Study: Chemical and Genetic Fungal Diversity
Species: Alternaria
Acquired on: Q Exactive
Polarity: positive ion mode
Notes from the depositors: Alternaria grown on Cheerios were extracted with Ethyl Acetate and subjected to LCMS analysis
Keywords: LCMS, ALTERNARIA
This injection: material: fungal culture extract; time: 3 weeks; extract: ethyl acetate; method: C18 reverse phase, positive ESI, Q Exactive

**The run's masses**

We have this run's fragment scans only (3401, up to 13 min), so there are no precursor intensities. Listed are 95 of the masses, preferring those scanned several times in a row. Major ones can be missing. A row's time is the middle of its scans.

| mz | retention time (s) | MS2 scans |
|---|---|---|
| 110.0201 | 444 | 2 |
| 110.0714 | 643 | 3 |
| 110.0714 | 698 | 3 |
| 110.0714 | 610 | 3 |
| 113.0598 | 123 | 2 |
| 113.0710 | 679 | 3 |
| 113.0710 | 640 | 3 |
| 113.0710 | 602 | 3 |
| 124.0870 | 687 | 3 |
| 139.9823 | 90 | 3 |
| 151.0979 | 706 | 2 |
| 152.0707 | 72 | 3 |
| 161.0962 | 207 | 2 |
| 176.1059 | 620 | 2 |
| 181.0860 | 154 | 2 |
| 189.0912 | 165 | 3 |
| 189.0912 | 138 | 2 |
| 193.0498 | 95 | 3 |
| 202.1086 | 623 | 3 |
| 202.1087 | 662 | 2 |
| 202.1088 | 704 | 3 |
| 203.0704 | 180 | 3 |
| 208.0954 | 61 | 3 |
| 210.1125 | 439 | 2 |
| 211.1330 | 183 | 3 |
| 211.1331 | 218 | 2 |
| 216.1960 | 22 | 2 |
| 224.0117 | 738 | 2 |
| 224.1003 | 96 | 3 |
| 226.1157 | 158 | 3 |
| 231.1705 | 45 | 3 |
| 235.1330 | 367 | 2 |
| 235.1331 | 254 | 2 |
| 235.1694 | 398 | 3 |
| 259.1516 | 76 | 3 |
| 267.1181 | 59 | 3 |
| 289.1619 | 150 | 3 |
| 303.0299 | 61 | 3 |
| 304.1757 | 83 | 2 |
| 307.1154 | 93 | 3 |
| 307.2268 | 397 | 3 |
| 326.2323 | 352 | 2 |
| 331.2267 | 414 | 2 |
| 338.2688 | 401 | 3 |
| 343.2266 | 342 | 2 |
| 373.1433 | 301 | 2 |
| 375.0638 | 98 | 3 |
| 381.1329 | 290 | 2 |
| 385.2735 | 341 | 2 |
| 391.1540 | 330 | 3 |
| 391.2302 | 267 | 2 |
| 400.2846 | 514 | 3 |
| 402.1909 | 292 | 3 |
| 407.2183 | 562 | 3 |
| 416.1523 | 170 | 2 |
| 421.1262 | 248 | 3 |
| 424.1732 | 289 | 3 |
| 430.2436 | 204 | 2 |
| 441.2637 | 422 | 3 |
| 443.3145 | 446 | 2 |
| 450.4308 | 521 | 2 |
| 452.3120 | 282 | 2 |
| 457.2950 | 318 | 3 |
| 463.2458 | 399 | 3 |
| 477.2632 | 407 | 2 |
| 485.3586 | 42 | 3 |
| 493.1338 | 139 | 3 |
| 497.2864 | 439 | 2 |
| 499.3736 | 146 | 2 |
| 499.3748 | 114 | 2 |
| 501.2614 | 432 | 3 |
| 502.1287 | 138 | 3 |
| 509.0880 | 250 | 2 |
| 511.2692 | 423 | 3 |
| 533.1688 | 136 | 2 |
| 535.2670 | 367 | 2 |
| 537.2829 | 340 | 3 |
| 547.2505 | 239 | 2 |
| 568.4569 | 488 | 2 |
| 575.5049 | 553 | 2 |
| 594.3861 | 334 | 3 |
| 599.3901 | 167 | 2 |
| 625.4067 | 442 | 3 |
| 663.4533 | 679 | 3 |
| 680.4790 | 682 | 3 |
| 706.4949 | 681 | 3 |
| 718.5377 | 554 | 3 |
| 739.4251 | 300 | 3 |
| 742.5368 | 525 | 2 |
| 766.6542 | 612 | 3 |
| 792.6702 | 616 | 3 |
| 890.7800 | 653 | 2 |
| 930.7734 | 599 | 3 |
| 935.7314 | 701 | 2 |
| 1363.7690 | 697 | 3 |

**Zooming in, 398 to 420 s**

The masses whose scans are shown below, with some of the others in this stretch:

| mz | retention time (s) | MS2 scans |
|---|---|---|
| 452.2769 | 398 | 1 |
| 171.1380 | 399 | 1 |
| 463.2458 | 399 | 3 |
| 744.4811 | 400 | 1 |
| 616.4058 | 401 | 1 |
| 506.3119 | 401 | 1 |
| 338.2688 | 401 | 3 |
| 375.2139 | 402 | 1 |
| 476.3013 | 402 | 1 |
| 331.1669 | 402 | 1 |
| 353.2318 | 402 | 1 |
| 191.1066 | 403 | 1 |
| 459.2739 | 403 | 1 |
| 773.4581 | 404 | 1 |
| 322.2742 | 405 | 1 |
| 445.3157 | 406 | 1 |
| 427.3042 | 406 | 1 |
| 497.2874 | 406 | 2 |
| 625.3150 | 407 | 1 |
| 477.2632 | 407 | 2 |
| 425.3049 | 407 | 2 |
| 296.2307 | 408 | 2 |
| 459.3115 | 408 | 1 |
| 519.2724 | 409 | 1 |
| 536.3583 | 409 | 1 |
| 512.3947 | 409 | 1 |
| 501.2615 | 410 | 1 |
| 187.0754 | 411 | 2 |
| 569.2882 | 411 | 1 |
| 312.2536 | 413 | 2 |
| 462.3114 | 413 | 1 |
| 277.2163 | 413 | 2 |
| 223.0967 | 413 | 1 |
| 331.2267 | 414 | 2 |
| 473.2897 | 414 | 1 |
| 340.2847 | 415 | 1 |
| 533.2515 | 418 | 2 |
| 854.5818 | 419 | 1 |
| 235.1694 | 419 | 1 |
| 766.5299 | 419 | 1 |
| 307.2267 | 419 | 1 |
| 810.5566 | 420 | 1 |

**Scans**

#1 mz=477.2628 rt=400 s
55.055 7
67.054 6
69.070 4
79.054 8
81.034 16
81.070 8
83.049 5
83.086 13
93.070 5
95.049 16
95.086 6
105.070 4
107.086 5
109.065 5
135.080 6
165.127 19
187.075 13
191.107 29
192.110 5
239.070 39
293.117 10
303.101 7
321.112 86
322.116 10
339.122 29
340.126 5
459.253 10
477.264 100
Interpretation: Tentative composition C30H37O5+.
Peak assignments: 55.055 = C4H7+ | 67.054 = C5H7+ | 69.070 = C5H9+ | 79.054 = C6H7+ | 81.034 = C5H5O+ | 81.070 = C6H9+ | 83.049 = C5H7O+ | 83.086 = C6H11+ | 93.070 = C7H9+ | 95.049 = C6H7O+ | 95.086 = C7H11+ | 105.070 = C8H9+ | 107.086 = C8H11+ | 109.065 = C7H9O+ | 135.080 = C9H11O+ | 165.127 = C11H17O+ | 187.075 = C12H11O2+ | 191.107 = C12H15O2+ | 239.070 = C15H11O3+ | 293.117 = C19H17O3+ | 303.101 = C20H15O3+ | 321.112 = C20H17O4+ | 339.122 = C20H19O5+ | 459.253 = C30H35O4+ (loss of H2O) | 477.264 = C30H37O5+ precursor

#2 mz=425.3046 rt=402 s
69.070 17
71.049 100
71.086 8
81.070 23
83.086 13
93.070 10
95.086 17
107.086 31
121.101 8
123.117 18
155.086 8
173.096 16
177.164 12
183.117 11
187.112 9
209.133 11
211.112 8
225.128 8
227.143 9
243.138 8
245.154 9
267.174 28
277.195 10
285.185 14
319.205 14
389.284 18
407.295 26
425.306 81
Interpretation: Ion formula C28H41O3+; adduct and structure open.
Peak assignments: 69.070 = C5H9+ | 71.049 = C4H7O+ | 71.086 = C5H11+ | 81.070 = C6H9+ | 83.086 = C6H11+ | 93.070 = C7H9+ | 95.086 = C7H11+ | 107.086 = C8H11+ | 121.101 = C9H13+ | 123.117 = C9H15+ | 155.086 = C12H11+ | 173.096 = C12H13O+ | 177.164 = C13H21+ | 183.117 = C14H15+ | 187.112 = C13H15O+ | 209.133 = C16H17+ | 211.112 = C15H15O+ | 225.128 = C16H17O+ | 227.143 = C16H19O+ | 243.138 = C16H19O2+ | 245.154 = C16H21O2+ | 267.174 = C19H23O+ | 277.195 = C21H25+ | 285.185 = C19H25O2+ | 389.284 = C28H37O+ (loss of 2 H2O) | 407.295 = C28H39O2+ (loss of H2O) | 425.306 = C28H41O3+ precursor

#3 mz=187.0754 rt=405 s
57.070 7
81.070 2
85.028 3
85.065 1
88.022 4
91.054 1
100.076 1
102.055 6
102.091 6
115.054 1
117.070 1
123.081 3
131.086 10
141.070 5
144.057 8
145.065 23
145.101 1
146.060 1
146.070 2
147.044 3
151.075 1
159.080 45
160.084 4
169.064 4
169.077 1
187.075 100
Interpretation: Ion formula C12H11O2+; adduct and structure open.
Peak assignments: 85.028 = C4H5O2+ | 131.086 = C10H11+ (loss of C2O2) | 141.070 = C11H9+ (loss of CH2O2) | 144.057 = C10H8O+• | 145.065 = C10H9O+ (loss of C2H2O) | 147.044 = C9H7O2+ (loss of C3H4) | 159.080 = C11H11O+ (loss of CO) | 169.064 = C12H9O+ (loss of H2O) | 187.075 = C12H11O2+ precursor

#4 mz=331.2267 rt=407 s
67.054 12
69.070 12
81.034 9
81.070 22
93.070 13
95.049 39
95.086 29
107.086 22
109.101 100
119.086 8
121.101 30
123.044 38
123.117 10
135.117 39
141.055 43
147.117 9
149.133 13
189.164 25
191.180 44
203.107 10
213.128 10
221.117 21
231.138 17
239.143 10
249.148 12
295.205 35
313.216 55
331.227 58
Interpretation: Ion C21H31O3+, likely [M+H]+ of C21H30O3; structure open. Class: Prenol lipids.
Peak assignments: 67.054 = C5H7+ | 69.070 = C5H9+ | 81.034 = C5H5O+ | 81.070 = C6H9+ | 93.070 = C7H9+ | 95.049 = C6H7O+ | 95.086 = C7H11+ | 107.086 = C8H11+ | 109.101 = C8H13+ | 119.086 = C9H11+ | 121.101 = C9H13+ | 123.044 = C7H7O2+ | 123.117 = C9H15+ | 135.117 = C10H15+ | 141.055 = C7H9O3+ | 147.117 = C11H15+ | 149.133 = C11H17+ | 189.164 = C14H21+ | 191.180 = C14H23+ | 203.107 = C13H15O2+ | 213.128 = C15H17O+ | 221.117 = C13H17O3+ | 231.138 = C15H19O2+ | 249.148 = C15H21O3+ (loss of C6H10) | 295.205 = C21H27O+ (loss of 2 H2O) | 313.216 = C21H29O2+ (loss of H2O) | 331.227 = C21H31O3+ precursor

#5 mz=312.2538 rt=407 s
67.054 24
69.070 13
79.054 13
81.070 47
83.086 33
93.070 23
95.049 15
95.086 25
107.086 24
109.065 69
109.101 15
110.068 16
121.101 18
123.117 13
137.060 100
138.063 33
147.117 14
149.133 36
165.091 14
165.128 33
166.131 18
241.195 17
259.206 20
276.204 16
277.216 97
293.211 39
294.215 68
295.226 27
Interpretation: Ion C18H34NO3+, likely [M+NH4]+ of C18H30O3; structure open.
Peak assignments: 67.054 = C5H7+ | 69.070 = C5H9+ | 79.054 = C6H7+ | 81.070 = C6H9+ | 83.086 = C6H11+ | 93.070 = C7H9+ | 95.049 = C6H7O+ | 95.086 = C7H11+ | 107.086 = C8H11+ | 109.065 = C7H9O+ | 109.101 = C8H13+ | 121.101 = C9H13+ | 123.117 = C9H15+ | 137.060 = C8H9O2+ | 147.117 = C11H15+ | 149.133 = C11H17+ | 165.091 = C10H13O2+ | 165.128 = C11H17O+ | 241.195 = C18H25+ | 259.206 = C18H27O+ (loss of 2 H2O + NH3) | 277.216 = C18H29O2+ (loss of H2O + NH3)

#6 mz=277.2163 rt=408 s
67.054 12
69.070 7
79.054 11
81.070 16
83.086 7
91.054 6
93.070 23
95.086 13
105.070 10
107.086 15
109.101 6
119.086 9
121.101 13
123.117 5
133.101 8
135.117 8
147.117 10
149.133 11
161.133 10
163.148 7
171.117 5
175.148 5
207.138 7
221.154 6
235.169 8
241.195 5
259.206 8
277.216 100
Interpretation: Ion formula C18H29O2+; adduct and structure open.
Peak assignments: 67.054 = C5H7+ | 69.070 = C5H9+ | 79.054 = C6H7+ | 81.070 = C6H9+ | 83.086 = C6H11+ | 91.054 = C7H7+ | 93.070 = C7H9+ | 95.086 = C7H11+ | 105.070 = C8H9+ | 107.086 = C8H11+ | 109.101 = C8H13+ | 119.086 = C9H11+ | 121.101 = C9H13+ | 123.117 = C9H15+ | 133.101 = C10H13+ | 135.117 = C10H15+ | 147.117 = C11H15+ | 149.133 = C11H17+ | 161.133 = C12H17+ | 163.148 = C12H19+ | 175.148 = C13H19+ | 207.138 = C13H19O2+ (loss of C5H10) | 221.154 = C14H21O2+ (loss of C4H8) | 235.169 = C15H23O2+ (loss of C3H6) | 241.195 = C18H25+ (loss of 2 H2O) | 259.206 = C18H27O+ (loss of H2O) | 277.216 = C18H29O2+ precursor

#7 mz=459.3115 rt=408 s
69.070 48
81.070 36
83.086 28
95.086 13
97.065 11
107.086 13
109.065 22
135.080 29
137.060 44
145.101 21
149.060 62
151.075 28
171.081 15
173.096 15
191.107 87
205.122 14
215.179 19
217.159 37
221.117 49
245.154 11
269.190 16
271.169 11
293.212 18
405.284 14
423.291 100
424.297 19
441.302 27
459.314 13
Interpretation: Tentative composition C28H43O5+.
Peak assignments: 69.070 = C5H9+ | 81.070 = C6H9+ | 83.086 = C6H11+ | 95.086 = C7H11+ | 97.065 = C6H9O+ | 107.086 = C8H11+ | 109.065 = C7H9O+ | 135.080 = C9H11O+ | 137.060 = C8H9O2+ | 145.101 = C11H13+ | 149.060 = C9H9O2+ | 151.075 = C9H11O2+ | 171.081 = C12H11O+ | 173.096 = C12H13O+ | 191.107 = C12H15O2+ | 205.122 = C13H17O2+ | 215.179 = C16H23+ | 217.159 = C15H21O+ | 221.117 = C13H17O3+ | 245.154 = C16H21O2+ | 269.190 = C19H25O+ | 271.169 = C18H23O2+ | 293.212 = C18H29O3+ | 441.302 = C28H41O4+ (loss of H2O) | 459.314 = C28H43O5+ precursor

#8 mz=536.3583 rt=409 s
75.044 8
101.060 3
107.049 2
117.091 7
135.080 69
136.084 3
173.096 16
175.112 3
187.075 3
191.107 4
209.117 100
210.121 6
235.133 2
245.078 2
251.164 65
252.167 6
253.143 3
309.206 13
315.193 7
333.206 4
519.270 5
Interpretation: Ion C30H50NO7+, likely [M+NH4]+ of C30H46O7; structure open. Class: Benzene and substituted derivatives.
Peak assignments: 75.044 = C3H7O2+ | 117.091 = C6H13O2+ | 135.080 = C9H11O+ | 173.096 = C12H13O+ | 209.117 = C12H17O3+ | 251.164 = C15H23O3+ | 309.206 = C18H29O4+

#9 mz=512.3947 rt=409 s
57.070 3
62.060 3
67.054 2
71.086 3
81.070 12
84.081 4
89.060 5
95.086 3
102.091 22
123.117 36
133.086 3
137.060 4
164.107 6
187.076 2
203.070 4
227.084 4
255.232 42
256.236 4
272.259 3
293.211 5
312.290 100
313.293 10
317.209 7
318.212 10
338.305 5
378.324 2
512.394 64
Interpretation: Ion C29H54NO6+, likely [M+H]+ of C29H53NO6; structure open.
Ranked candidates for C29H53NO6 [M+H]+: CCCCCCCCCCCCCC(=O)OCCN1C(C)(C)CC(OC(=O)CCC(=O)O)CC1(C)C (in silico): 0.17 | other: 0.83
Peak assignments: 81.070 = C6H9+ | 84.081 = C5H10N+ | 102.091 = C5H12NO+ | 123.117 = C9H15+ | 164.107 = C10H14NO+ | 255.232 = C16H31O2+ | 293.211 = C18H29O3+ | 312.290 = C19H38NO2+ | 338.305 = C21H40NO2+ | 512.394 = C29H54NO6+ precursor

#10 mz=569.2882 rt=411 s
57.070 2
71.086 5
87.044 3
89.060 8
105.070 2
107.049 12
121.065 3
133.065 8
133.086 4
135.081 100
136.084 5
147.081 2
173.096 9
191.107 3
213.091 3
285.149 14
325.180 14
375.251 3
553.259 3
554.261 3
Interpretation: [M+H]+ of C36H40O6; a weak lead is CC(C)(c1ccc(O)cc1)c1ccc(OCC(O)COc2ccc(C(C)(C)c3ccc(OCC4CO4)cc3)cc2)cc1 or something close to it. Class: Benzene and substituted derivatives.
Peak assignments: 71.086 = C5H11+ | 107.049 = C7H7O+ | 133.065 = C9H9O+ | 135.081 = C9H11O+ | 173.096 = C12H13O+ | 285.149 = C18H21O3+ | 325.180 = C21H25O3+

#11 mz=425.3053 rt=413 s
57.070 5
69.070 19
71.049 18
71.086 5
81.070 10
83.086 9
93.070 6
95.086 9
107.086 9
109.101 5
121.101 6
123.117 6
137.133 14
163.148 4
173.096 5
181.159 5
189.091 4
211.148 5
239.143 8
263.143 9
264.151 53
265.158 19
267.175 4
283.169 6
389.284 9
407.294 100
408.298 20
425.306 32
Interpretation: Ion formula C28H41O3+; adduct and structure open. Class: Steroids and steroid derivatives.
Peak assignments: 57.070 = C4H9+ | 69.070 = C5H9+ | 71.049 = C4H7O+ | 71.086 = C5H11+ | 81.070 = C6H9+ | 83.086 = C6H11+ | 93.070 = C7H9+ | 95.086 = C7H11+ | 107.086 = C8H11+ | 109.101 = C8H13+ | 121.101 = C9H13+ | 123.117 = C9H15+ | 137.133 = C10H17+ | 173.096 = C12H13O+ | 181.159 = C12H21O+ | 189.091 = C12H13O2+ | 211.148 = C16H19+ | 239.143 = C17H19O+ | 264.151 = C19H20O+• | 267.175 = C19H23O+ | 283.169 = C19H23O2+ | 389.284 = C28H37O+ (loss of 2 H2O) | 407.294 = C28H39O2+ (loss of H2O) | 425.306 = C28H41O3+ precursor

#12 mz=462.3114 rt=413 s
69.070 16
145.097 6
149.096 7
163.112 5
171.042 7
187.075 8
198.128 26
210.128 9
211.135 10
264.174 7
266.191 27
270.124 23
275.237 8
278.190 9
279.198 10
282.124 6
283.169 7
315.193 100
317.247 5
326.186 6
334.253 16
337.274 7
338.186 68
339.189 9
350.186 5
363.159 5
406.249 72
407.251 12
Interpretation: Likely echinulin, C=CC(C)(C)c1[nH]c2c(CC=C(C)C)cc(CC=C(C)C)cc2c1CC1N=C(O)C(C)N=C1O (C29H39N3O2, [M+H]+). Class: Carboxylic acids and derivatives.
Ranked candidates for C29H39N3O2 [M+H]+: echinulin, C=CC(C)(C)c1[nH]c2c(CC=C(C)C)cc(CC=C(C)C)cc2c1CC1N=C(O)C(C)N=C1O: 0.80 | C=CC(C)(C)c1[nH]c2cc(CC=C(C)C)c(CC=C(C)C)cc2c1CC1NC(=O)C(C)NC1=O: 0.04 | other: 0.16
Peak assignments: 69.070 = C5H9+ | 145.097 = C6H13N2O2+ | 149.096 = C10H13O+ | 163.112 = C11H15O+ | 187.075 = C12H11O2+ | 198.128 = C14H16N+ | 210.128 = C15H16N+ | 264.174 = C19H22N+ | 266.191 = C19H24N+ | 270.124 = C15H16N3O2+ | 275.237 = C19H31O+ | 278.190 = C20H24N+ | 279.198 = C20H25N+• | 282.124 = C16H16N3O2+ | 283.169 = C19H23O2+ | 317.247 = C21H33O2+ | 326.186 = C19H24N3O2+ | 334.253 = C24H32N+ | 338.186 = C20H24N3O2+ | 350.186 = C21H24N3O2+ | 406.249 = C25H32N3O2+ (loss of C4H8)

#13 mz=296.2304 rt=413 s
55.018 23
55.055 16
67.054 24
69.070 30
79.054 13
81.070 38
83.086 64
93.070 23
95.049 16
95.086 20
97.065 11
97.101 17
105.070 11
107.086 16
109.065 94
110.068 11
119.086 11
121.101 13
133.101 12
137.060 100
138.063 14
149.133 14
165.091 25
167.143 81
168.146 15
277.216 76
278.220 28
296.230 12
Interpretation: Ion C18H31O3+, likely [M+H]+ of C18H30O3; structure open. Class: Fatty Acyls. The selected precursor is its M+1 isotope peak.

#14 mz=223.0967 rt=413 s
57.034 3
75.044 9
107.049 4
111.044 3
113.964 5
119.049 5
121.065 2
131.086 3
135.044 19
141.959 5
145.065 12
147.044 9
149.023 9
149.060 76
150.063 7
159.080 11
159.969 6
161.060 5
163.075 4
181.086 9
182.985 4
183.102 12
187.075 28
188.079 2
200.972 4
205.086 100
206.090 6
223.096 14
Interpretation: Ion C12H15O4+, likely [M+H]+ of C12H14O4; structure open.
Peak assignments: 75.044 = C3H7O2+ | 107.049 = C7H7O+ | 119.049 = C8H7O+ | 135.044 = C8H7O2+ (loss of C4H8O2) | 145.065 = C10H9O+ (loss of C2H6O3) | 147.044 = C9H7O2+ (loss of C3H8O2) | 149.023 = C8H5O3+ (loss of C4H10O) | 149.060 = C9H9O2+ (loss of C3H6O2) | 159.080 = C11H11O+ (loss of CH2O2 + H2O) | 161.060 = C10H9O2+ (loss of C2H6O2) | 163.075 = C10H11O2+ (loss of C2H4O2) | 181.086 = C10H13O3+ (loss of C2H2O) | 187.075 = C12H11O2+ (loss of 2 H2O) | 205.086 = C12H13O3+ (loss of H2O) | 223.096 = C12H15O4+ precursor

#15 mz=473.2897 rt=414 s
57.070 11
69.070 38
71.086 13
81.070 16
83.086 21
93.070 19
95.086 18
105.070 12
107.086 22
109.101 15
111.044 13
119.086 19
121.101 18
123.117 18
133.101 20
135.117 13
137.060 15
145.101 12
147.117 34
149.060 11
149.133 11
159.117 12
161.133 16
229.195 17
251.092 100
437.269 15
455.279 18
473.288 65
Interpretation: Ion formula C28H41O6+; adduct and structure open.
Peak assignments: 57.070 = C4H9+ | 69.070 = C5H9+ | 71.086 = C5H11+ | 81.070 = C6H9+ | 83.086 = C6H11+ | 93.070 = C7H9+ | 95.086 = C7H11+ | 105.070 = C8H9+ | 107.086 = C8H11+ | 109.101 = C8H13+ | 111.044 = C6H7O2+ | 119.086 = C9H11+ | 121.101 = C9H13+ | 123.117 = C9H15+ | 133.101 = C10H13+ | 135.117 = C10H15+ | 137.060 = C8H9O2+ | 145.101 = C11H13+ | 147.117 = C11H15+ | 149.060 = C9H9O2+ | 149.133 = C11H17+ | 159.117 = C12H15+ | 161.133 = C12H17+ | 229.195 = C17H25+ | 251.092 = C13H15O5+ | 437.269 = C28H37O4+ (loss of 2 H2O) | 455.279 = C28H39O5+ (loss of H2O) | 473.288 = C28H41O6+ precursor

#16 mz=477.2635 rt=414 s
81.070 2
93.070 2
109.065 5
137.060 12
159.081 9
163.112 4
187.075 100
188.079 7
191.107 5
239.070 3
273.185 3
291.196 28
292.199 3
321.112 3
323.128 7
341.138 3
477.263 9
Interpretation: Tentative composition C30H37O5+.
Peak assignments: 109.065 = C7H9O+ | 137.060 = C8H9O2+ | 159.081 = C11H11O+ | 163.112 = C11H15O+ | 187.075 = C12H11O2+ | 191.107 = C12H15O2+ | 291.196 = C18H27O3+ | 323.128 = C20H19O4+ | 477.263 = C30H37O5+ precursor

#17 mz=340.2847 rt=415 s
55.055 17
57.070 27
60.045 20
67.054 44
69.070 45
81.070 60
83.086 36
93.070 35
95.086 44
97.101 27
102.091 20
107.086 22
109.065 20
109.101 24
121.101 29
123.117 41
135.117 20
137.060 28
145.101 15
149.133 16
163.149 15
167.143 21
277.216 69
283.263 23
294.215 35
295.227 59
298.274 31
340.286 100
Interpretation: Ion formula C20H38NO3+; adduct and structure open.
Peak assignments: 55.055 = C4H7+ | 57.070 = C4H9+ | 67.054 = C5H7+ | 69.070 = C5H9+ | 81.070 = C6H9+ | 83.086 = C6H11+ | 93.070 = C7H9+ | 95.086 = C7H11+ | 97.101 = C7H13+ | 107.086 = C8H11+ | 109.065 = C7H9O+ | 109.101 = C8H13+ | 121.101 = C9H13+ | 123.117 = C9H15+ | 135.117 = C10H15+ | 137.060 = C8H9O2+ | 145.101 = C11H13+ | 149.133 = C11H17+ | 163.149 = C12H19+ | 167.143 = C11H19O+ | 277.216 = C18H29O2+ | 283.263 = C18H35O2+ (loss of C2H3NO) | 295.227 = C18H31O3+ (loss of C2H7N) | 298.274 = C18H36NO2+ (loss of C2H2O) | 340.286 = C20H38NO3+ precursor

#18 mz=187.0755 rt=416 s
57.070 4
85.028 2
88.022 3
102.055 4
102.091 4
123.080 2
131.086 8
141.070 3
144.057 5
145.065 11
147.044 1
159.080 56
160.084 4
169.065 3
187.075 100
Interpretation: Ion formula C12H11O2+; adduct and structure open.
Peak assignments: 131.086 = C10H11+ (loss of C2O2) | 141.070 = C11H9+ (loss of CH2O2) | 145.065 = C10H9O+ (loss of C2H2O) | 159.080 = C11H11O+ (loss of CO) | 169.065 = C12H9O+ (loss of H2O) | 187.075 = C12H11O2+ precursor

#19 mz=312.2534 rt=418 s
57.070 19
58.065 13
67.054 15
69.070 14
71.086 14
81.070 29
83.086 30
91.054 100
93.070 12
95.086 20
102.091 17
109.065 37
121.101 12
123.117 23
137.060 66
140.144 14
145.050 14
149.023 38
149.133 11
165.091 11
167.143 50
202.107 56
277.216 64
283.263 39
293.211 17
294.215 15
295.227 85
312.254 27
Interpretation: Ion C18H34NO3+, likely [M+NH4]+ of C18H30O3; structure open.
Peak assignments: 57.070 = C4H9+ | 67.054 = C5H7+ | 69.070 = C5H9+ | 71.086 = C5H11+ | 81.070 = C6H9+ | 83.086 = C6H11+ | 91.054 = C7H7+ | 93.070 = C7H9+ | 95.086 = C7H11+ | 109.065 = C7H9O+ | 121.101 = C9H13+ | 123.117 = C9H15+ | 137.060 = C8H9O2+ | 149.133 = C11H17+ | 165.091 = C10H13O2+ | 167.143 = C11H19O+ | 277.216 = C18H29O2+ (loss of H2O + NH3) | 295.227 = C18H31O3+ (loss of NH3) | 312.254 = C18H34NO3+ precursor

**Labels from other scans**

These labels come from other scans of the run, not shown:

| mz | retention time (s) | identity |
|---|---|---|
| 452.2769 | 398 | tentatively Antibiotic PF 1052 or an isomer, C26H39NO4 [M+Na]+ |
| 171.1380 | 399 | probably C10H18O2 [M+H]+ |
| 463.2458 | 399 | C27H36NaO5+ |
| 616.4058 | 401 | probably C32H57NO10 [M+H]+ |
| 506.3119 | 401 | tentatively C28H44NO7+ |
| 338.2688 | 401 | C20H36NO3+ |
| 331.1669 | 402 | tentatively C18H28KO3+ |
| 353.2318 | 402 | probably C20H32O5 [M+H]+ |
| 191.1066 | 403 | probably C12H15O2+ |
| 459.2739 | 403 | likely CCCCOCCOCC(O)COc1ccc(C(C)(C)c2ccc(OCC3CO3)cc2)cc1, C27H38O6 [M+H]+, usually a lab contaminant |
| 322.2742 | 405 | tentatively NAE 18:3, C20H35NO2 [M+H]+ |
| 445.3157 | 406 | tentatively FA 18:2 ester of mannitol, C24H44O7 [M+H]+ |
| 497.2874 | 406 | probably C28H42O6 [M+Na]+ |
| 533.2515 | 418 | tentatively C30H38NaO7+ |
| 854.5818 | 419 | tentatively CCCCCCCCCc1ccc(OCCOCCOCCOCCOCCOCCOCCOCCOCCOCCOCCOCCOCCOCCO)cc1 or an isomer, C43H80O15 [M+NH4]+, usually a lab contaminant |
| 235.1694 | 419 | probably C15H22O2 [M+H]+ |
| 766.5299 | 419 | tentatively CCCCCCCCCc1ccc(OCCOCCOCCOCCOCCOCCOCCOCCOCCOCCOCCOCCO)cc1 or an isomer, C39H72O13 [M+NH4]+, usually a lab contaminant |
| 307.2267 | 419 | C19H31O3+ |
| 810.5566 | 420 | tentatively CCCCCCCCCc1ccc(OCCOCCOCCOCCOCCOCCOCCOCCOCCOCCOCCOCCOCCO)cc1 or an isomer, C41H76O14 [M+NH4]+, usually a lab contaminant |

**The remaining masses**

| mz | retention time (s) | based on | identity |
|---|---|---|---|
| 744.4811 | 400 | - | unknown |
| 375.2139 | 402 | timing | probably [M+Na]+ of the molecule that gives 353.2318 (C20H32O5) |
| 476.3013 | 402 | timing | probably [M+NH4]+ of the molecule that gives 459.2739 (C27H38O6), usually a lab contaminant |
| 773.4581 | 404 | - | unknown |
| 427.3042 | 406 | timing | probably [M+H-H2O]+ of the molecule that gives 445.3157 (tentatively FA 18:2 ester of mannitol) |
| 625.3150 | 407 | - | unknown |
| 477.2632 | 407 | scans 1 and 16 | tentatively C30H37O5+ |
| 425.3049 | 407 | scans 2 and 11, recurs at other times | C28H41O3+ (perhaps background, or a peak's tail) |
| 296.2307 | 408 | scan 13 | perhaps an isotope peak of C18H31O3+ |
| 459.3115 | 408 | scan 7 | tentatively C28H43O5+ |
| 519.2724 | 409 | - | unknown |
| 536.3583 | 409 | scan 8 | probably C30H46O7 [M+NH4]+ |
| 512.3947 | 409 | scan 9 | probably C29H53NO6 [M+H]+ |
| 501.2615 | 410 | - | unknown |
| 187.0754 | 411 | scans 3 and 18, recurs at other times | C12H11O2+ (perhaps background, or a peak's tail) |
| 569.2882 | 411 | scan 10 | tentatively CC(C)(c1ccc(O)cc1)c1ccc(OCC(O)COc2ccc(C(C)(C)c3ccc(OCC4CO4)cc3)cc2)cc1 or an isomer, C36H40O6 [M+H]+, usually a lab contaminant |
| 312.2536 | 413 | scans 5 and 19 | probably C18H30O3 [M+NH4]+ |
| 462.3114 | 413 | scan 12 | likely echinulin, C29H39N3O2 [M+H]+ |
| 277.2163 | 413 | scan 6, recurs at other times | C18H29O2+ (perhaps background, or a peak's tail) |
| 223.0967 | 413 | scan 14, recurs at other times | probably C12H14O4 [M+H]+ (perhaps background, or a peak's tail) |
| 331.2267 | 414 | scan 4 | probably C21H30O3 [M+H]+ |
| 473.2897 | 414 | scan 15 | C28H41O6+ |
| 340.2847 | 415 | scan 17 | C20H38NO3+ |

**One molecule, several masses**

- At 402 s, 2 masses probably come from one molecule, C20H32O5: 353.2318 [M+H]+ and 375.2139 [M+Na]+.
- At 403 s, 2 masses probably come from one molecule, likely CCCCOCCOCC(O)COc1ccc(C(C)(C)c2ccc(OCC3CO3)cc2)cc1 (C27H38O6), usually a lab contaminant: 459.2739 [M+H]+ and 476.3013 [M+NH4]+.
- At 406 s, 2 masses probably come from one molecule, tentatively FA 18:2 ester of mannitol (C24H44O7): 445.3157 [M+H]+ and 427.3042 [M+H-H2O]+.